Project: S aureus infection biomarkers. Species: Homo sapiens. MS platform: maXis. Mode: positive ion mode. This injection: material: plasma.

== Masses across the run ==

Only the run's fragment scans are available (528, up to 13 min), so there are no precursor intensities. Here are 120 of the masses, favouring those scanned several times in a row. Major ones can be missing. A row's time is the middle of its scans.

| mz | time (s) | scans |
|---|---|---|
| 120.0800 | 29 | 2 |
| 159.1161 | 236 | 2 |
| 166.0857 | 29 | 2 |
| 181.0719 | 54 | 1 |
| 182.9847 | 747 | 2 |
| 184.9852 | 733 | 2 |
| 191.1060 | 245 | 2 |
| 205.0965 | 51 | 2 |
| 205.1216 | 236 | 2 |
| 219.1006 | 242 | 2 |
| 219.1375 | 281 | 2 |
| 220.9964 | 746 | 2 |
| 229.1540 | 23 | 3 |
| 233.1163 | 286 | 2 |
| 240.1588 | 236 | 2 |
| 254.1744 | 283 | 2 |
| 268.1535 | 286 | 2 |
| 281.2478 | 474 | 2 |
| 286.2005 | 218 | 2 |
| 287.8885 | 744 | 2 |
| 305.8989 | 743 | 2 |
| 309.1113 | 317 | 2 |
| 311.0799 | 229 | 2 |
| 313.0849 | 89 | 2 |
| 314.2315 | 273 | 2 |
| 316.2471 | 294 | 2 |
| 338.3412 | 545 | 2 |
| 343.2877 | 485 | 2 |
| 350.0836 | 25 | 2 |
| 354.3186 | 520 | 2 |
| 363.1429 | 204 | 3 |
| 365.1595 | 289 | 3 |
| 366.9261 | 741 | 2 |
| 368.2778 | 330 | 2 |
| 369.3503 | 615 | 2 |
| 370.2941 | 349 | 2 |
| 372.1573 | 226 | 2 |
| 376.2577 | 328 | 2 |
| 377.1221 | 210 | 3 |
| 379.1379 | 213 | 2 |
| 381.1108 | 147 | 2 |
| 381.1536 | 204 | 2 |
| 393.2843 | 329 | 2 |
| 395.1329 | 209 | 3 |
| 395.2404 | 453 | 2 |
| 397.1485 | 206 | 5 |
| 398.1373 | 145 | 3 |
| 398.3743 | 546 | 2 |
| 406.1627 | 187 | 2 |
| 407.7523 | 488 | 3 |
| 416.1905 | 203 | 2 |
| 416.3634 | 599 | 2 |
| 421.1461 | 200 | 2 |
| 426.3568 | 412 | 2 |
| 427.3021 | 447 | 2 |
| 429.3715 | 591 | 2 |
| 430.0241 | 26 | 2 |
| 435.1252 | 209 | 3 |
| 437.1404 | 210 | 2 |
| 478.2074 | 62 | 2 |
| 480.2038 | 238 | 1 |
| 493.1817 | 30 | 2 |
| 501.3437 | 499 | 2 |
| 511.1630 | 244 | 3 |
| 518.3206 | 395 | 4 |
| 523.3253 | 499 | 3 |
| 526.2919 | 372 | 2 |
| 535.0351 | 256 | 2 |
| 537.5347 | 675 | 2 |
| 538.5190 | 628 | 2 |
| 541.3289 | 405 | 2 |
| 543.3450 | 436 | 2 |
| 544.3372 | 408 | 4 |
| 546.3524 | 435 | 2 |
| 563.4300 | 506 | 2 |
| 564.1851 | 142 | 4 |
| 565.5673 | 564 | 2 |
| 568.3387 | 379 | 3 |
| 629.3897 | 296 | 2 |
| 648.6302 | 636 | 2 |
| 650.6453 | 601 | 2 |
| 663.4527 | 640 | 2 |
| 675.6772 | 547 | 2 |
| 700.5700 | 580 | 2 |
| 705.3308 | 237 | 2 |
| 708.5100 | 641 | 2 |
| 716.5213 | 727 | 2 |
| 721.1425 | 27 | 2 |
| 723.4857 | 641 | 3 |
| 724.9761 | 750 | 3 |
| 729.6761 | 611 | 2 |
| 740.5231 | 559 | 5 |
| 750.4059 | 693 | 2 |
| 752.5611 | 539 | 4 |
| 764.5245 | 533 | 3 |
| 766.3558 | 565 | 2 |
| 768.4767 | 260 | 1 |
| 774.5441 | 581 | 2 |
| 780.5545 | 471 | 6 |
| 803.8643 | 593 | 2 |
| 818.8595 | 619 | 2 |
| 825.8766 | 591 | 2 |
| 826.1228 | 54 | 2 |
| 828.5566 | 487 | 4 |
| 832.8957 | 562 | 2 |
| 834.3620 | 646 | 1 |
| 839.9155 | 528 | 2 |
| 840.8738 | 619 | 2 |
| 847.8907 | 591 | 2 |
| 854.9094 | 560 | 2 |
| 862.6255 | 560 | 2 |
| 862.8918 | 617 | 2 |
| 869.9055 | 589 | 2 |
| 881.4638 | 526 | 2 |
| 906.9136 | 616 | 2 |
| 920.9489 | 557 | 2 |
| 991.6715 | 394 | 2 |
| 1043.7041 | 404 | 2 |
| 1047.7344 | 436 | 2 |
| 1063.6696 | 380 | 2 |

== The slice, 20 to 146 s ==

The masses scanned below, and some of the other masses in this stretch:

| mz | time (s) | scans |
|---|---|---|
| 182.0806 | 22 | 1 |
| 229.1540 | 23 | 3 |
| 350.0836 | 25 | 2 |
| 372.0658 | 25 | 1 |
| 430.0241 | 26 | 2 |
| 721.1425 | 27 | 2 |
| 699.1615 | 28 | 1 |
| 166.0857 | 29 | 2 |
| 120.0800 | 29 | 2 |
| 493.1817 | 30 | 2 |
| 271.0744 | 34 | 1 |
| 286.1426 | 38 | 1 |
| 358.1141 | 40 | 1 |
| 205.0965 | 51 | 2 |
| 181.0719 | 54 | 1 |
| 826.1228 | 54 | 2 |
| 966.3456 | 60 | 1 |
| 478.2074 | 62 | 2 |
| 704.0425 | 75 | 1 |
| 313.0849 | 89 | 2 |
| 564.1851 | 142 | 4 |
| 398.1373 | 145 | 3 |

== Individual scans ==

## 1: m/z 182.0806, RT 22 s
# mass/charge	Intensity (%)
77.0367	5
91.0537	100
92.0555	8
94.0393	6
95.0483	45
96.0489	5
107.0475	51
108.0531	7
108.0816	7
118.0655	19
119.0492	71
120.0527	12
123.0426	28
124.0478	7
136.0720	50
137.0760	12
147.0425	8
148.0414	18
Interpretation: Likely Tyrosine, NC(Cc1ccc(O)cc1)C(=O)O (C9H11NO3, [M+H]+). Class: Carboxylic acids and derivatives. A better scan would help confirm this.
Peak formulas, by exact mass: 119.0492 C8H7O+ (loss of CH5NO2); 118.0655 C8H8N+ (loss of CH2O2 + H2O); 95.0483 C6H7O+ (*c1ccc(O)cc1); 91.0537 C7H7+ benzyl/tropylium
Ranked candidates for C9H11NO3 [M+H]+: Tyrosine, NC(Cc1ccc(O)cc1)C(=O)O: 0.85; something else: 0.15

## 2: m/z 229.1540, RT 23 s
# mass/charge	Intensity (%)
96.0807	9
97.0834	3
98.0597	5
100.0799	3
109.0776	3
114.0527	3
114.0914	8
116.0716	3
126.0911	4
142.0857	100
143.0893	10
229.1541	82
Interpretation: Tentatively Tmap, CC(C(=O)N1CCCC1C(=O)[O-])[N+](C)(C)C (C11H21N2O3, [M]+).
Peak formulas, by exact mass: 229.1541 C11H21N2O3+ (precursor); 142.0857 C7H12NO2+ (loss of C4H9NO); 114.0914 C6H12NO+; 98.0597 C5H8NO+; 96.0807 C6H10N+
Ranked candidates: Tmap, CC(C(=O)N1CCCC1C(=O)[O-])[N+](C)(C)C as [M]+: 0.69; C[N+](C)(C)CCC(=O)N1CCCC1C(=O)O as [M]+ (in silico): 0.03; something else: 0.28

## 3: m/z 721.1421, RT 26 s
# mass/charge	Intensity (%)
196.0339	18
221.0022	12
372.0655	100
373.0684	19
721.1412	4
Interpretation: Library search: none. Ranked ion formulas (unconfirmed): C22H34N4O21P+, score 0.16.

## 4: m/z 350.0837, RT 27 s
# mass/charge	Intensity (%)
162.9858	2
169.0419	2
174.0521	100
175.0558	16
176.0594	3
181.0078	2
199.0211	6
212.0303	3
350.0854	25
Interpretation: Likely Acetaminophen glucuronide, CC(=O)Nc1ccc(OC2OC(C(=O)O)C(O)C(O)C2O)cc1 or a close isomer (C14H17NO8, [M+Na]+). Class: Organooxygen compounds.
Peak formulas, by exact mass: 350.0854 C14H17NNaO8+ (precursor); 199.0211 C6H8NaO6+; 174.0521 C8H9NNaO2+

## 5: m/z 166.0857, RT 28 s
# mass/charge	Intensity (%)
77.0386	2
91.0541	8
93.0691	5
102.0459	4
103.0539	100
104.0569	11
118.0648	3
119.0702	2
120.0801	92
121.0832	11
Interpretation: Composition C9H12NO2+; not identified further.
Peak formulas, by exact mass: 120.0801 C8H10N+ (loss of CH2O2); 103.0539 C8H7+ (loss of CH5NO2); 93.0691 C7H9+ (loss of C2H3NO2); 91.0541 C7H7+ (loss of C2H5NO2)

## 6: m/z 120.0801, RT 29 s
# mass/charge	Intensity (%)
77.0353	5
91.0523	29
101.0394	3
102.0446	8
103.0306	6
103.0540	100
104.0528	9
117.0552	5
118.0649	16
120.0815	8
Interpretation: Composition C8H10N+; not identified further. A better scan would help confirm this.
Peak formulas, by exact mass: 120.0815 C8H10N+ (precursor); 103.0540 C8H7+ (loss of NH3)

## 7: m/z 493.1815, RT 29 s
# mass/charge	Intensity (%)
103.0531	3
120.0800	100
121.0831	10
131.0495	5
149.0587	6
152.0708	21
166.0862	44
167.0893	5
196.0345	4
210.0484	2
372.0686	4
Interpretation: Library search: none. No confident formula. Fragments with one fitting formula: 152.0708 C8H10NO2+, 120.0800 C8H10N+. Commonly read as 120.0800 (phenylalanine immonium), though other structures fit.

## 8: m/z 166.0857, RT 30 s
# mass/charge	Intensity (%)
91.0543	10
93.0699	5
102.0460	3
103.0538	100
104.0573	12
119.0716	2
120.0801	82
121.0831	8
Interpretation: Level 2: Phenylalanine | C9H11NO2 | [M+H]+ | NC(Cc1ccccc1)C(=O)O. Belongs to Organic acids and derivatives > Carboxylic acids and derivatives.
Peak formulas, by exact mass: 120.0801 C8H10N+ phenylalanine immonium; 103.0538 C8H7+ (loss of CH5NO2); 93.0699 C7H9+ (*Cc1ccccc1); 91.0543 C7H7+ benzyl/tropylium

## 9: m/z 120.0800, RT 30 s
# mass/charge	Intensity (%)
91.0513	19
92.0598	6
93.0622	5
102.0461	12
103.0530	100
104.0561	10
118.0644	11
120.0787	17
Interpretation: Composition C8H10N+; not identified further.
Peak formulas, by exact mass: 103.0530 C8H7+ (loss of NH3); 102.0461 C8H6+•

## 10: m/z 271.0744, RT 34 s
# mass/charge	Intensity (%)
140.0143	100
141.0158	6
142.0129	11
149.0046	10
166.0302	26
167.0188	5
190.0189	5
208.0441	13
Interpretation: Composition C11H15N2O4S+; not identified further. A better scan would help confirm this.

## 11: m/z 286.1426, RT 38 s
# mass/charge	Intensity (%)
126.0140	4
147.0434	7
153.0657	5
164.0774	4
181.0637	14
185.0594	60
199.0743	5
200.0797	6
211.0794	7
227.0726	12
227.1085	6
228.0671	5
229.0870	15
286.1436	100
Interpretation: Composition C17H20NO3+; not identified further. Class: Morphinans.
Peak formulas, by exact mass: 286.1436 C17H20NO3+ (precursor); 199.0743 C13H11O2+ (loss of C4H9NO); 185.0594 C12H9O2+; 181.0637 C13H9O+; 147.0434 C9H7O2+

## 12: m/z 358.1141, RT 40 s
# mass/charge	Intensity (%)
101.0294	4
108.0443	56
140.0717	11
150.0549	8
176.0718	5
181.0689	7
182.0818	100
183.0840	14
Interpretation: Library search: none. No confident formula. Neutral losses: C6H8O6 to 182.0818. Fragments with one fitting formula: 108.0443 C6H6NO+.

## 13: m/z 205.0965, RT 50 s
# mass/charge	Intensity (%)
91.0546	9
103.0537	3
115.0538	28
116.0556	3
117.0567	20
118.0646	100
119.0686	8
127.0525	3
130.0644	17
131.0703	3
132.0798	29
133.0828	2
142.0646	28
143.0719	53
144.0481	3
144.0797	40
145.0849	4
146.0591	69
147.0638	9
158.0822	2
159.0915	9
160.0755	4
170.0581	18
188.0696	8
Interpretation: Putatively Tryptophan (C11H12N2O2, [M+H]+): NC(Cc1c[nH]c2ccccc12)C(=O)O. Belongs to Organoheterocyclic compounds / Indoles and derivatives.
Peak formulas, by exact mass: 188.0696 C11H10NO2+ (loss of NH3); 159.0915 C10H11N2+ tryptophan immonium; 146.0591 C9H8NO+ (loss of C2H5NO); 144.0797 C10H10N+ (loss of CH3NO2); 143.0719 C10H9N+•; 142.0646 C10H8N+ (loss of CH5NO2); 132.0798 C9H10N+ (*Cc1c[nH]c2ccccc12); 130.0644 C9H8N+ indolylmethyl (quinolinium); 118.0646 C8H8N+ (*c1c[nH]c2ccccc12); 117.0567 C8H7N+•; 115.0538 C9H7+ (loss of C2H6N2O2); 91.0546 C7H7+

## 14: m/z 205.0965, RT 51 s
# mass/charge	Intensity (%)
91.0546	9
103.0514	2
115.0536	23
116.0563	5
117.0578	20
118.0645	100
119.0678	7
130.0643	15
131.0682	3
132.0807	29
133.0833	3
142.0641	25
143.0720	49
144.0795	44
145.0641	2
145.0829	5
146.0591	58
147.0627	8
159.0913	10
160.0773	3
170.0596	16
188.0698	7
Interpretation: Tryptophan, C11H12N2O2, [M+H]+, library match (level 2). SMILES NC(Cc1c[nH]c2ccccc12)C(=O)O. Class: Indoles and derivatives.
Peak formulas, by exact mass: 188.0698 C11H10NO2+ (loss of NH3); 170.0596 C11H8NO+ (loss of H2O + NH3); 159.0913 C10H11N2+ tryptophan immonium; 146.0591 C9H8NO+ (loss of C2H5NO); 144.0795 C10H10N+ (loss of CH3NO2); 143.0720 C10H9N+•; 142.0641 C10H8N+ (loss of CH5NO2); 132.0807 C9H10N+ (*Cc1c[nH]c2ccccc12); 130.0643 C9H8N+ indolylmethyl (quinolinium); 118.0645 C8H8N+ (*c1c[nH]c2ccccc12); 117.0578 C8H7N+•; 115.0536 C9H7+ (loss of C2H6N2O2); 91.0546 C7H7+

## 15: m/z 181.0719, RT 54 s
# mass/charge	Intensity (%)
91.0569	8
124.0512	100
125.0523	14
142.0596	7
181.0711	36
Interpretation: Likely formula C7H8N4O2 ([M+H]+, ion C7H9N4O2+).

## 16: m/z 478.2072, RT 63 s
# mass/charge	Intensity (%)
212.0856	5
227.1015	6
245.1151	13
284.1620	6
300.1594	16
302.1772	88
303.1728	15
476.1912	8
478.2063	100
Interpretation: Tentative composition C24H32NO9+.

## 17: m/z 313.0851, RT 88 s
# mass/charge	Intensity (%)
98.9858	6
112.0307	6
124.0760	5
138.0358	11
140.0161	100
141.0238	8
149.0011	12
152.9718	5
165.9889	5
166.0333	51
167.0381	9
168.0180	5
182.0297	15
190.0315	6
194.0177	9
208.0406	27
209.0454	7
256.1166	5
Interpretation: Likely Acetaminophen mercapturate, CC(=O)Nc1ccc(O)c(SCC(NC(C)=O)C(=O)O)c1 (C13H16N2O5S, [M+H]+). Class: Carboxylic acids and derivatives.
Peak formulas, by exact mass: 190.0315 C10H8NOS+; 149.0011 C3H5N2O3S+; 140.0161 C6H6NOS+; 138.0358 C7H8NS+; 124.0760 C7H10NO+
Ranked candidates for C13H16N2O5S [M+H]+: Acetaminophen mercapturate, CC(=O)Nc1ccc(O)c(SCC(NC(C)=O)C(=O)O)c1: 0.77; something else: 0.23

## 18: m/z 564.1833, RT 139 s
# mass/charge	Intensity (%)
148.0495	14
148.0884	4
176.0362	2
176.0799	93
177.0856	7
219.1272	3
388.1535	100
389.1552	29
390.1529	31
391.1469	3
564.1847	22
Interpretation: Likely formula C25H30ClN5O8 ([M+H]+, ion C25H31ClN5O8+). Class: Diazinanes.
Peak formulas, by exact mass: 564.1847 C25H31ClN5O8+ (precursor); 148.0884 C7H15ClN+; 148.0495 C7H6N3O+
Ranked candidates for C25H30ClN5O8 [M+H]+: O=C(O)C1OC(Oc2ccc(N3CCN(CCCn4nc5ccccn5c4=O)CC3)cc2Cl)C(O)C(O)C1O (in silico): 0.21; something else: 0.79

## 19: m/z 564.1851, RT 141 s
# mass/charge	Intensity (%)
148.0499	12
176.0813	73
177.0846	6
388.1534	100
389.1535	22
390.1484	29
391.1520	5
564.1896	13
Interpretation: Likely formula C25H30ClN5O8 ([M+H]+, ion C25H31ClN5O8+). Class: Diazinanes.
Peak formulas, by exact mass: 564.1896 C25H31ClN5O8+ (precursor); 176.0813 C9H10N3O+; 148.0499 C7H6N3O+
Ranked candidates for C25H30ClN5O8 [M+H]+: O=C(O)C1OC(Oc2ccc(N3CCN(CCCn4nc5ccccn5c4=O)CC3)cc2Cl)C(O)C(O)C1O (in silico): 0.21; something else: 0.79

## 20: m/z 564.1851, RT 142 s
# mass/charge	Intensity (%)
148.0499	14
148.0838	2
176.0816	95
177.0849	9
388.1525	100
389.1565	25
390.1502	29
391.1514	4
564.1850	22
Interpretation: Likely formula C25H30ClN5O8 ([M+H]+, ion C25H31ClN5O8+). Class: Diazinanes.
Peak formulas, by exact mass: 564.1850 C25H31ClN5O8+ (precursor); 388.1525 C19H23ClN5O2+; 176.0816 C9H10N3O+; 148.0499 C7H6N3O+
Ranked candidates for C25H30ClN5O8 [M+H]+: O=C(O)C1OC(Oc2ccc(N3CCN(CCCn4nc5ccccn5c4=O)CC3)cc2Cl)C(O)C(O)C1O (in silico): 0.21; something else: 0.79

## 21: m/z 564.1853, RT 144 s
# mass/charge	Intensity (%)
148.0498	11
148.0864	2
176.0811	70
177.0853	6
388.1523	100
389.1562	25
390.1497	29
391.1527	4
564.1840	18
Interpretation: Likely formula C25H30ClN5O8 ([M+H]+, ion C25H31ClN5O8+). Class: Diazinanes.
Peak formulas, by exact mass: 564.1840 C25H31ClN5O8+ (precursor); 388.1523 C19H23ClN5O2+; 176.0811 C9H10N3O+; 148.0498 C7H6N3O+
Ranked candidates for C25H30ClN5O8 [M+H]+: O=C(O)C1OC(Oc2ccc(N3CCN(CCCn4nc5ccccn5c4=O)CC3)cc2Cl)C(O)C(O)C1O (in silico): 0.21; something else: 0.79

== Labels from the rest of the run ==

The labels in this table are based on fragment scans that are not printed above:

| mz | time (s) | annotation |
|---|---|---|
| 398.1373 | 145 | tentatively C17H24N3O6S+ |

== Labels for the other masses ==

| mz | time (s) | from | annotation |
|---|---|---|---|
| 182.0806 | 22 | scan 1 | likely Tyrosine, C9H11NO3 [M+H]+ |
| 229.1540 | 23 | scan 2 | tentatively Tmap, C11H21N2O3 [M]+ |
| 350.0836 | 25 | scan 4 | likely Acetaminophen glucuronide or an isomer, C14H17NO8 [M+Na]+ |
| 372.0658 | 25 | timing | probably [M+2Na-H]+ of the molecule that gives 350.0836 (likely Acetaminophen glucuronide or an isomer) |
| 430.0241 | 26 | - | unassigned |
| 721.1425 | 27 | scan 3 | unassigned |
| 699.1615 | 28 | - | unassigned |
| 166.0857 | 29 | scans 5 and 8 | putatively Phenylalanine, C9H11NO2 [M+H]+ |
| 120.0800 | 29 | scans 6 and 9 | probably C8H10N+ |
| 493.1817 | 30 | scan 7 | unassigned |
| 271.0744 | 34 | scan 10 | probably C11H15N2O4S+ |
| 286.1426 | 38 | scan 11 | C17H20NO3+ |
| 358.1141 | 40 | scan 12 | unassigned |
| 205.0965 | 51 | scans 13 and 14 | putatively Tryptophan, C11H12N2O2 [M+H]+ |
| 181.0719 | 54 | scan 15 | probably C7H8N4O2 [M+H]+ |
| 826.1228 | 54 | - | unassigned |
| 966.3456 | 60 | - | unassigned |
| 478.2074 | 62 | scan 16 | tentatively C24H32NO9+ |
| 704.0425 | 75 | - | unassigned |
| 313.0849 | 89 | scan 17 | likely Acetaminophen mercapturate, C13H16N2O5S [M+H]+ |
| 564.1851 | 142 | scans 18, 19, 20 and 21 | probably C25H30ClN5O8 [M+H]+ |

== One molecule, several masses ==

- At 25 s, 2 masses probably come from one molecule, likely Acetaminophen glucuronide or an isomer (C14H17NO8): 350.0836 [M+Na]+ and 372.0658 [M+2Na-H]+.